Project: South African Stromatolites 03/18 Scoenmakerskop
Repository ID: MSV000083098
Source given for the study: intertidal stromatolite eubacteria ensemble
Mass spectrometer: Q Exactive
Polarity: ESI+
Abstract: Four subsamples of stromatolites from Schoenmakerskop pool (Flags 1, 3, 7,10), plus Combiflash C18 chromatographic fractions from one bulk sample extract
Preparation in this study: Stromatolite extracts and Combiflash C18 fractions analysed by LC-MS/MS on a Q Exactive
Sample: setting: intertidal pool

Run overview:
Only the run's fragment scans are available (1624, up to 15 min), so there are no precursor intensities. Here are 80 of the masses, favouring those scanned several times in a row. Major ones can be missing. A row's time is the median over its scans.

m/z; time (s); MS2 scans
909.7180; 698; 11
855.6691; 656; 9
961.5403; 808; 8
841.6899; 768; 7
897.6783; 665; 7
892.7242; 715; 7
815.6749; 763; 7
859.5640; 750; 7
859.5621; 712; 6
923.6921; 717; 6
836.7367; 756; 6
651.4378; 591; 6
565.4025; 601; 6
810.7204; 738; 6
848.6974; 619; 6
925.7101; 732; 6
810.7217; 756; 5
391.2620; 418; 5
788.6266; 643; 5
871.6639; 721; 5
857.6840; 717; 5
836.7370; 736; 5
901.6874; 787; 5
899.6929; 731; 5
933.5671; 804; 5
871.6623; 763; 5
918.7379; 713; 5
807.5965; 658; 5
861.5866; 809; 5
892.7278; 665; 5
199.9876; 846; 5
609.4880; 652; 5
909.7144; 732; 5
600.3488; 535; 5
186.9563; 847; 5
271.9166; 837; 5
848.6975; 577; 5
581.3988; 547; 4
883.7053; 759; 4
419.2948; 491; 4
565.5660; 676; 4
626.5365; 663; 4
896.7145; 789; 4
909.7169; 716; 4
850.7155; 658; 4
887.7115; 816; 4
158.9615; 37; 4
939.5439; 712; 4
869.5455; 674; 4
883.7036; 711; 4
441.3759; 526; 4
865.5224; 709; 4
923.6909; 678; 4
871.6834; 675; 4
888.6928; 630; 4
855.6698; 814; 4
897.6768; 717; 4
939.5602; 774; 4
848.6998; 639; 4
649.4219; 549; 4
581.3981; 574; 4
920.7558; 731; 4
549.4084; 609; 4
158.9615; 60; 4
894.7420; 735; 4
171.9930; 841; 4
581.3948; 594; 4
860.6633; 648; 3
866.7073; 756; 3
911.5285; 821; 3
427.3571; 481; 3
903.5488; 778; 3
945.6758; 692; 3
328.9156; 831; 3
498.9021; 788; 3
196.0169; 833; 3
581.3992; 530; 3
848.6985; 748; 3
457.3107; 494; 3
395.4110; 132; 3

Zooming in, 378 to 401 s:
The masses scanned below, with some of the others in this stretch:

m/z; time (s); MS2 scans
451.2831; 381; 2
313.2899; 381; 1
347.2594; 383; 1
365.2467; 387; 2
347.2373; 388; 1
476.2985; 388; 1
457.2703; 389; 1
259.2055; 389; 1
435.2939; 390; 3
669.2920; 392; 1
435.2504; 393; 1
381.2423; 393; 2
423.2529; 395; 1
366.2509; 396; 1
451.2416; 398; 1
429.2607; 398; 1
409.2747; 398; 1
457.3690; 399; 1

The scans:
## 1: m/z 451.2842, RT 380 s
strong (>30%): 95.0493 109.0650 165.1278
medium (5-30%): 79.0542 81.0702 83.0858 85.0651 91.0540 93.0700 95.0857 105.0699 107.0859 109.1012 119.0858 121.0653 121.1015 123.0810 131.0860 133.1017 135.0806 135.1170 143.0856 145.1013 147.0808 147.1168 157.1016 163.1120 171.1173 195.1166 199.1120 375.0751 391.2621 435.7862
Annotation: Ion formula probably C29H39O4+. (p = 0.63).
Fragment ions:
199.1120 = C14H15O+
195.1166 = C15H15+
171.1173 = C13H15+
165.1278 = C11H17O+
163.1120 = C11H15O+
157.1016 = C12H13+
147.1168 = C11H15+
147.0808 = C10H11O+
145.1013 = C11H13+
143.0856 = C11H11+
135.1170 = C10H15+
135.0806 = C9H11O+
133.1017 = C10H13+
131.0860 = C10H11+
123.0810 = C8H11O+
121.1015 = C9H13+
121.0653 = C8H9O+
119.0858 = C9H11+
109.1012 = C8H13+
109.0650 = C7H9O+
107.0859 = C8H11+
105.0699 = C8H9+
95.0857 = C7H11+
95.0493 = C6H7O+
93.0700 = C7H9+
91.0540 = C7H7+
85.0651 = C5H9O+
83.0858 = C6H11+
81.0702 = C6H9+
79.0542 = C6H7+

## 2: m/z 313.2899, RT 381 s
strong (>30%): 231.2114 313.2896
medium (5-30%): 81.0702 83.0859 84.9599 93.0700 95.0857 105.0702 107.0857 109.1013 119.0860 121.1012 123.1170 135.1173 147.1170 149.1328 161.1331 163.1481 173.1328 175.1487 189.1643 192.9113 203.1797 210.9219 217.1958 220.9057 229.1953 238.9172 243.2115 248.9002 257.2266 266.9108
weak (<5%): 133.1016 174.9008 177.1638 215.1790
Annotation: The ion is C23H37+. (p = 0.90).
Fragment ions:
313.2896 = C23H37+ (precursor)
257.2266 = C19H29+ loss of C4H8
243.2115 = C18H27+ loss of C5H10
231.2114 = C17H27+ loss of C6H10
229.1953 = C17H25+ loss of C6H12
217.1958 = C16H25+ loss of C7H12
215.1790 = C16H23+ loss of C7H14
203.1797 = C15H23+ loss of C8H14
189.1643 = C14H21+ loss of C9H16
177.1638 = C13H21+ loss of C10H16
175.1487 = C13H19+ loss of C10H18
173.1328 = C13H17+ loss of C10H20
163.1481 = C12H19+ loss of C11H18
161.1331 = C12H17+ loss of C11H20
149.1328 = C11H17+ loss of C12H20
147.1170 = C11H15+ loss of C12H22
135.1173 = C10H15+ loss of C13H22
133.1016 = C10H13+ loss of C13H24
123.1170 = C9H15+ loss of C14H22
121.1012 = C9H13+ loss of C14H24
119.0860 = C9H11+ loss of C14H26
109.1013 = C8H13+
107.0857 = C8H11+
105.0702 = C8H9+
95.0857 = C7H11+
93.0700 = C7H9+
83.0859 = C6H11+
81.0702 = C6H9+

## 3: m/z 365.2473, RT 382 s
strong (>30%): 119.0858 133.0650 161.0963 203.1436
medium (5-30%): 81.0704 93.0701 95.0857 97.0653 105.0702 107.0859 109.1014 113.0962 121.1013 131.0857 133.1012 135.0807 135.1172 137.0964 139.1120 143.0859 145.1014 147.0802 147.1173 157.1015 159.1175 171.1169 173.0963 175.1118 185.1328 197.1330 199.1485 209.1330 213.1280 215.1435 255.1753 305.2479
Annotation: Ion C25H33O2+, likely [M+H]+ of C25H32O2; structure open. (p = 0.99). Class: Prenol lipids.
Fragment ions:
255.1753 = C18H23O+ loss of C7H10O
215.1435 = C15H19O+ loss of C10H14O
213.1280 = C15H17O+ loss of C10H16O
209.1330 = C16H17+ loss of C9H16O2
203.1436 = C14H19O+ loss of C11H14O
199.1485 = C15H19+ loss of C10H14O2
197.1330 = C15H17+ loss of C10H16O2
185.1328 = C14H17+ loss of C11H16O2
175.1118 = C12H15O+ loss of C13H18O
173.0963 = C12H13O+ loss of C13H20O
171.1169 = C13H15+ loss of C12H18O2
161.0963 = C11H13O+
159.1175 = C12H15+
157.1015 = C12H13+
147.1173 = C11H15+
147.0802 = C10H11O+
145.1014 = C11H13+
143.0859 = C11H11+
139.1120 = C9H15O+
137.0964 = C9H13O+
135.1172 = C10H15+
135.0807 = C9H11O+
133.1012 = C10H13+
133.0650 = C9H9O+
131.0857 = C10H11+
121.1013 = C9H13+
119.0858 = C9H11+
113.0962 = C7H13O+
109.1014 = C8H13+
107.0859 = C8H11+
105.0702 = C8H9+
97.0653 = C6H9O+
95.0857 = C7H11+
93.0701 = C7H9+
81.0704 = C6H9+
Ranked candidates for C25H32O2 [M+H]+:
CC(C=O)=CC=CC=C(C)C=CC=C(C)C=CC1=C(C)C(=O)CCC1(C)C (in silico): 0.09
CC(C=CC1=C(O)CCCC1(C)C)=CC=CC(C)=Cc1ccc(O)c(C)c1: 0.04
something else: 0.87

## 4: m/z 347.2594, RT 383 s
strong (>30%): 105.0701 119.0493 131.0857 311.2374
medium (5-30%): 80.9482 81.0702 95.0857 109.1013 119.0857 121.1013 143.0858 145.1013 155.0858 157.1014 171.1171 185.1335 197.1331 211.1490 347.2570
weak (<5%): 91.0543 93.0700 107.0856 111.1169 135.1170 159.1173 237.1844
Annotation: Ion formula probably C22H35O3+. (p = 0.88).
Fragment ions:
347.2570 = C22H35O3+ (precursor)
311.2374 = C22H31O+ loss of 2 H2O
237.1844 = C15H25O2+ loss of C7H10O
185.1335 = C14H17+ loss of C8H18O3
171.1171 = C13H15+ loss of C9H20O3
159.1173 = C12H15+ loss of C10H20O3
157.1014 = C12H13+ loss of C10H22O3
155.0858 = C12H11+
145.1013 = C11H13+
143.0858 = C11H11+
135.1170 = C10H15+
131.0857 = C10H11+
121.1013 = C9H13+
119.0857 = C9H11+
119.0493 = C8H7O+
111.1169 = C8H15+
109.1013 = C8H13+
107.0856 = C8H11+
105.0701 = C8H9+
95.0857 = C7H11+
93.0700 = C7H9+
91.0543 = C7H7+
81.0702 = C6H9+

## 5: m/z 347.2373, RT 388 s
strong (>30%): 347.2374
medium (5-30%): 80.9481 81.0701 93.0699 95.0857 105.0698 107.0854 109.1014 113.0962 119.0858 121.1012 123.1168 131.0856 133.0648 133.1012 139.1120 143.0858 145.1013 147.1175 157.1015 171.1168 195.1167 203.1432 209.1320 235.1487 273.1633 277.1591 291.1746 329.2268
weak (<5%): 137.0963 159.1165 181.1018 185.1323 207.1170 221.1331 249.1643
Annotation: Ion formula probably C25H31O+. Another ion of the same compound would help confirm this. (p = 0.83).
Fragment ions:
347.2374 = C25H31O+ (precursor)
329.2268 = C25H29+ loss of H2O
291.1746 = C21H23O+ loss of C4H8
277.1591 = C20H21O+ loss of C5H10
273.1633 = C21H21+ loss of C4H10O
249.1643 = C19H21+ loss of C6H10O
235.1487 = C18H19+ loss of C7H12O
221.1331 = C17H17+ loss of C8H14O
209.1320 = C16H17+ loss of C9H14O
207.1170 = C16H15+ loss of C9H16O
203.1432 = C14H19O+ loss of C11H12
195.1167 = C15H15+ loss of C10H16O
185.1323 = C14H17+ loss of C11H14O
181.1018 = C14H13+ loss of C11H18O
171.1168 = C13H15+ loss of C12H16O
159.1165 = C12H15+ loss of C13H16O
157.1015 = C12H13+ loss of C13H18O
147.1175 = C11H15+
145.1013 = C11H13+
143.0858 = C11H11+
139.1120 = C9H15O+
137.0963 = C9H13O+
133.1012 = C10H13+
133.0648 = C9H9O+
131.0856 = C10H11+
123.1168 = C9H15+
121.1012 = C9H13+
119.0858 = C9H11+
113.0962 = C7H13O+
109.1014 = C8H13+
107.0854 = C8H11+
105.0698 = C8H9+
95.0857 = C7H11+
93.0699 = C7H9+
81.0701 = C6H9+

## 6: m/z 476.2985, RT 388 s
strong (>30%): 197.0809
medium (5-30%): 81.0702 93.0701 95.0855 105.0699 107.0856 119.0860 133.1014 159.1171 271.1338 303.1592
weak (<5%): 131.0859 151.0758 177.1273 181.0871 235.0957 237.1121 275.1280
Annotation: Low-mass fragments fit 159.1171 C12H15+, 133.1014 C10H13+, 119.0860 C9H11+, 107.0856 C8H11+, 105.0699 C8H9+, 95.0855 C7H11+, 93.0701 C7H9+, 81.0702 C6H9+. No formula scored well. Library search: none.

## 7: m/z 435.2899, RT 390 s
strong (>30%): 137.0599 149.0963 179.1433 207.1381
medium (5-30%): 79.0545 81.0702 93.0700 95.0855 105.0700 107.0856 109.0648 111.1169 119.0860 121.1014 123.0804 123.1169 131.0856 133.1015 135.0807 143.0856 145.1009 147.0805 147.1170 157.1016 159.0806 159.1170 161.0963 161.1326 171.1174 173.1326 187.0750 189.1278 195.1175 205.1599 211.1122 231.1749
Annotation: The ion is best explained as C29H39O3+.
Fragment ions:
231.1749 = C16H23O+
211.1122 = C15H15O+
207.1381 = C13H19O2+
205.1599 = C14H21O+
195.1175 = C15H15+
189.1278 = C13H17O+
187.0750 = C12H11O2+
179.1433 = C12H19O+
173.1326 = C13H17+
171.1174 = C13H15+
161.1326 = C12H17+
161.0963 = C11H13O+
159.1170 = C12H15+
159.0806 = C11H11O+
157.1016 = C12H13+
149.0963 = C10H13O+
147.1170 = C11H15+
147.0805 = C10H11O+
145.1009 = C11H13+
143.0856 = C11H11+
137.0599 = C8H9O2+
135.0807 = C9H11O+
133.1015 = C10H13+
131.0856 = C10H11+
123.1169 = C9H15+
123.0804 = C8H11O+
121.1014 = C9H13+
119.0860 = C9H11+
111.1169 = C8H15+
109.0648 = C7H9O+
107.0856 = C8H11+
105.0700 = C8H9+
95.0855 = C7H11+
93.0700 = C7H9+
81.0702 = C6H9+
79.0545 = C6H7+

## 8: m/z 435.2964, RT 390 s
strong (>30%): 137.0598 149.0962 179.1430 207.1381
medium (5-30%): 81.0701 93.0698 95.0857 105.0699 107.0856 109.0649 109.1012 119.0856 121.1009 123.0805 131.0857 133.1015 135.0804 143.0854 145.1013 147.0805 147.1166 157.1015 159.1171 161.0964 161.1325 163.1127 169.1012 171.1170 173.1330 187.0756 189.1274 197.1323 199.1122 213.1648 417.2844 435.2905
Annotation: C22H43O8+ fits the precursor's mass; [M+H]+ of C22H42O8. Structure not assigned.
Fragment ions:
417.2844 = C22H41O7+ loss of H2O
213.1648 = C16H21+
207.1381 = C13H19O2+
199.1122 = C14H15O+
197.1323 = C15H17+
189.1274 = C13H17O+
187.0756 = C12H11O2+
179.1430 = C12H19O+
173.1330 = C13H17+
171.1170 = C13H15+
169.1012 = C13H13+
163.1127 = C11H15O+
161.1325 = C12H17+
161.0964 = C11H13O+
159.1171 = C12H15+
157.1015 = C12H13+
149.0962 = C10H13O+
147.1166 = C11H15+
147.0805 = C10H11O+
145.1013 = C11H13+
143.0854 = C11H11+
137.0598 = C8H9O2+
135.0804 = C9H11O+
133.1015 = C10H13+
131.0857 = C10H11+
123.0805 = C8H11O+
121.1009 = C9H13+
119.0856 = C9H11+
109.1012 = C8H13+
109.0649 = C7H9O+
107.0856 = C8H11+
105.0699 = C8H9+
95.0857 = C7H11+
93.0698 = C7H9+
81.0701 = C6H9+

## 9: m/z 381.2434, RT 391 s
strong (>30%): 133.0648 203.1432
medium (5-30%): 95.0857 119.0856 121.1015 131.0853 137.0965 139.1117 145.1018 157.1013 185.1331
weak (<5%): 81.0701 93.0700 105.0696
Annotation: Ion formula probably C25H33O3+. (p = 0.76). Class: Prenol lipids.
Fragment ions:
203.1432 = C14H19O+ loss of C11H14O2
185.1331 = C14H17+ loss of C11H16O3
157.1013 = C12H13+
145.1018 = C11H13+
139.1117 = C9H15O+
137.0965 = C9H13O+
133.0648 = C9H9O+
131.0853 = C10H11+
121.1015 = C9H13+
119.0856 = C9H11+
105.0696 = C8H9+
95.0857 = C7H11+
93.0700 = C7H9+
81.0701 = C6H9+

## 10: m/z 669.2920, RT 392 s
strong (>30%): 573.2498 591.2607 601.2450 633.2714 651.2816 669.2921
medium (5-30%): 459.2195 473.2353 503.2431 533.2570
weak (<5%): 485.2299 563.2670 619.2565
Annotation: Ion C37H41N4O8+, likely [M+H]+ of C37H40N4O8; structure open. (p = 0.95). Class: Tetrapyrroles and derivatives.
Fragment ions:
669.2921 = C37H41N4O8+ (precursor)
651.2816 = C37H39N4O7+ loss of H2O
633.2714 = C37H37N4O6+ loss of 2 H2O
619.2565 = C36H35N4O6+
601.2450 = C36H33N4O5+
591.2607 = C35H35N4O5+ loss of C2H6O3
563.2670 = C34H35N4O4+ loss of C3H6O4
485.2299 = C26H33N2O7+ loss of C11H8N2O
459.2195 = C30H27N4O+
Ranked candidates for C37H40N4O8 [M+H]+:
C=Cc1c(C)c2cc3nc(c4c5nc(cc6[nH]c(cc1[nH]2)c(C)c6CC)C(C)=C5C(=O)OC4(O)C(=O)OC)C(CCC(=O)OCCO)C3C: 0.35
something else: 0.65

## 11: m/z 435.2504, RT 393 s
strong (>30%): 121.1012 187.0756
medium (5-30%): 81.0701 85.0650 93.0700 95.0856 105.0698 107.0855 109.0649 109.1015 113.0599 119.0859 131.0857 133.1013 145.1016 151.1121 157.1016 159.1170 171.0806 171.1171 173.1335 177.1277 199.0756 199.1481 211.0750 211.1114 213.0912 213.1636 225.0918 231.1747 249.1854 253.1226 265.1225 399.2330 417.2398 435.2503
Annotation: Losses from the precursor: H2O to 417.2398. Low-mass fragments fit 171.1171 C13H15+, 159.1170 C12H15+, 157.1016 C12H13+, 151.1121 C10H15O+, 145.1016 C11H13+, 133.1013 C10H13+, 131.0857 C10H11+, 121.1012 C9H13+, 119.0859 C9H11+, 113.0599 C6H9O2+, 109.1015 C8H13+, 109.0649 C7H9O+, 107.0855 C8H11+, 105.0698 C8H9+, 95.0856 C7H11+, 93.0700 C7H9+, 85.0650 C5H9O+, 81.0701 C6H9+. Ranked ion formulas (unconfirmed): C23H35N2O6+, score 0.29. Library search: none.

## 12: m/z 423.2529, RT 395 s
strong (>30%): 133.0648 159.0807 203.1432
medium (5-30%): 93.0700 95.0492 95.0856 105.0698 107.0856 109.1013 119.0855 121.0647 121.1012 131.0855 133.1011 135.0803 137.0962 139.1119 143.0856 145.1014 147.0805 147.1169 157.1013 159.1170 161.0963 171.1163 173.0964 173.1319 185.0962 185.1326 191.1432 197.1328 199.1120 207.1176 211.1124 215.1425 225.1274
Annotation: Ion formula probably C27H35O4+. (p = 0.81).
Fragment ions:
225.1274 = C16H17O+ loss of C11H18O3
215.1425 = C15H19O+
211.1124 = C15H15O+
207.1176 = C16H15+
203.1432 = C14H19O+
199.1120 = C14H15O+
197.1328 = C15H17+
191.1432 = C13H19O+
185.1326 = C14H17+
185.0962 = C13H13O+
173.1319 = C13H17+
173.0964 = C12H13O+
171.1163 = C13H15+
161.0963 = C11H13O+
159.1170 = C12H15+
159.0807 = C11H11O+
157.1013 = C12H13+
147.1169 = C11H15+
147.0805 = C10H11O+
145.1014 = C11H13+
143.0856 = C11H11+
139.1119 = C9H15O+
137.0962 = C9H13O+
135.0803 = C9H11O+
133.1011 = C10H13+
133.0648 = C9H9O+
131.0855 = C10H11+
121.1012 = C9H13+
121.0647 = C8H9O+
119.0855 = C9H11+
109.1013 = C8H13+
107.0856 = C8H11+
105.0698 = C8H9+
95.0856 = C7H11+
95.0492 = C6H7O+
93.0700 = C7H9+

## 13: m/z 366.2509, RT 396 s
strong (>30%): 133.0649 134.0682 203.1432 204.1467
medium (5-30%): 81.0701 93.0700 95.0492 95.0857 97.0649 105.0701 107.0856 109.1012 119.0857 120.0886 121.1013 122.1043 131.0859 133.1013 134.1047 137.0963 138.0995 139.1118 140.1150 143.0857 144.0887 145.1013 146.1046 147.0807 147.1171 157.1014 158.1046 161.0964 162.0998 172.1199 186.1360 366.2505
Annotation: Ion formula probably C25H33O2+. What was isolated is the M+1 isotope of that ion. (p = 0.56)

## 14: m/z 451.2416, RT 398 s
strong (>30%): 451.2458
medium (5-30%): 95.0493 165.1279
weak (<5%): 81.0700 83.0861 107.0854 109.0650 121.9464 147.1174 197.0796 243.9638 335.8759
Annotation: Low-mass fragments fit 165.1279 C11H17O+, 147.1174 C11H15+, 109.0650 C7H9O+, 107.0854 C8H11+, 95.0493 C6H7O+, 83.0861 C6H11+, 81.0700 C6H9+. No formula scored well. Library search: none.

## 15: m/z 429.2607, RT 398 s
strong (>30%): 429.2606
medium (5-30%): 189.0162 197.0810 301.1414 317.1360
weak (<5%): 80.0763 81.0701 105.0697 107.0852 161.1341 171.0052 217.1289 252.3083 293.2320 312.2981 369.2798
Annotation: Ion formula probably C24H38NaO5+. (p = 0.70).
Fragment ions:
429.2606 = C24H38NaO5+ (precursor)
317.1360 = C16H22NaO5+ loss of C8H16
301.1414 = C16H22NaO4+ loss of C8H16O
293.2320 = C15H33O5+ loss of C9H5Na
197.0810 = C10H13O4+
189.0162 = C8H6NaO4+
107.0852 = C8H11+
105.0697 = C8H9+
81.0701 = C6H9+

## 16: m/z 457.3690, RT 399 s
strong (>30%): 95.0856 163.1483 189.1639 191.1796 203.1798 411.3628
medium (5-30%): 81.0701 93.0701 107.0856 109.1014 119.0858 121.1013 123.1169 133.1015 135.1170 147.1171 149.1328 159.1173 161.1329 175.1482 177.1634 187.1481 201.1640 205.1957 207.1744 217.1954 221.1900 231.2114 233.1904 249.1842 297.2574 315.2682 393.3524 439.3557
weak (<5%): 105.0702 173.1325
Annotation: Ion C30H49O3+, likely [M+H]+ of C30H48O3; structure open. (p = 0.97). Class: Prenol lipids.
Fragment ions:
411.3628 = C29H47O+ loss of CH2O2
393.3524 = C29H45+ loss of CH2O2 + H2O
315.2682 = C22H35O+ loss of C8H14O2
297.2574 = C22H33+ loss of C8H16O3
249.1842 = C16H25O2+
233.1904 = C16H25O+
231.2114 = C17H27+
221.1900 = C15H25O+
217.1954 = C16H25+
207.1744 = C14H23O+
205.1957 = C15H25+
203.1798 = C15H23+
201.1640 = C15H21+
191.1796 = C14H23+
189.1639 = C14H21+
187.1481 = C14H19+
177.1634 = C13H21+
175.1482 = C13H19+
173.1325 = C13H17+
163.1483 = C12H19+
161.1329 = C12H17+
159.1173 = C12H15+
149.1328 = C11H17+
147.1171 = C11H15+
135.1170 = C10H15+
133.1015 = C10H13+
123.1169 = C9H15+
121.1013 = C9H13+
119.0858 = C9H11+
109.1014 = C8H13+
107.0856 = C8H11+
105.0702 = C8H9+
95.0856 = C7H11+
93.0701 = C7H9+
81.0701 = C6H9+

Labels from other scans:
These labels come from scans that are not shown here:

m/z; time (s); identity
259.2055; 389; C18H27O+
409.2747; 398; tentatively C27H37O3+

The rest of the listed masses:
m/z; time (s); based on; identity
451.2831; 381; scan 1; tentatively C29H39O4+
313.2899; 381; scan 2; C23H37+
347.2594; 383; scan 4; tentatively C22H35O3+
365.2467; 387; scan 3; probably C25H32O2 [M+H]+
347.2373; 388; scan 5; tentatively C25H31O+
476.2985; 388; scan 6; not assigned
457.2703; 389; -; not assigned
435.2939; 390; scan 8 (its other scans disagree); probably C22H42O8 [M+H]+
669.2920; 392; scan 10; probably C37H40N4O8 [M+H]+
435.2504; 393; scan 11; not assigned
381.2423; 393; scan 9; tentatively C25H33O3+
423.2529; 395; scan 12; tentatively C27H35O4+
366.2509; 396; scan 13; perhaps an isotope peak of C25H33O2+
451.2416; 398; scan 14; not assigned
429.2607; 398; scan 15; tentatively C24H38NaO5+
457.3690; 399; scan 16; probably C30H48O3 [M+H]+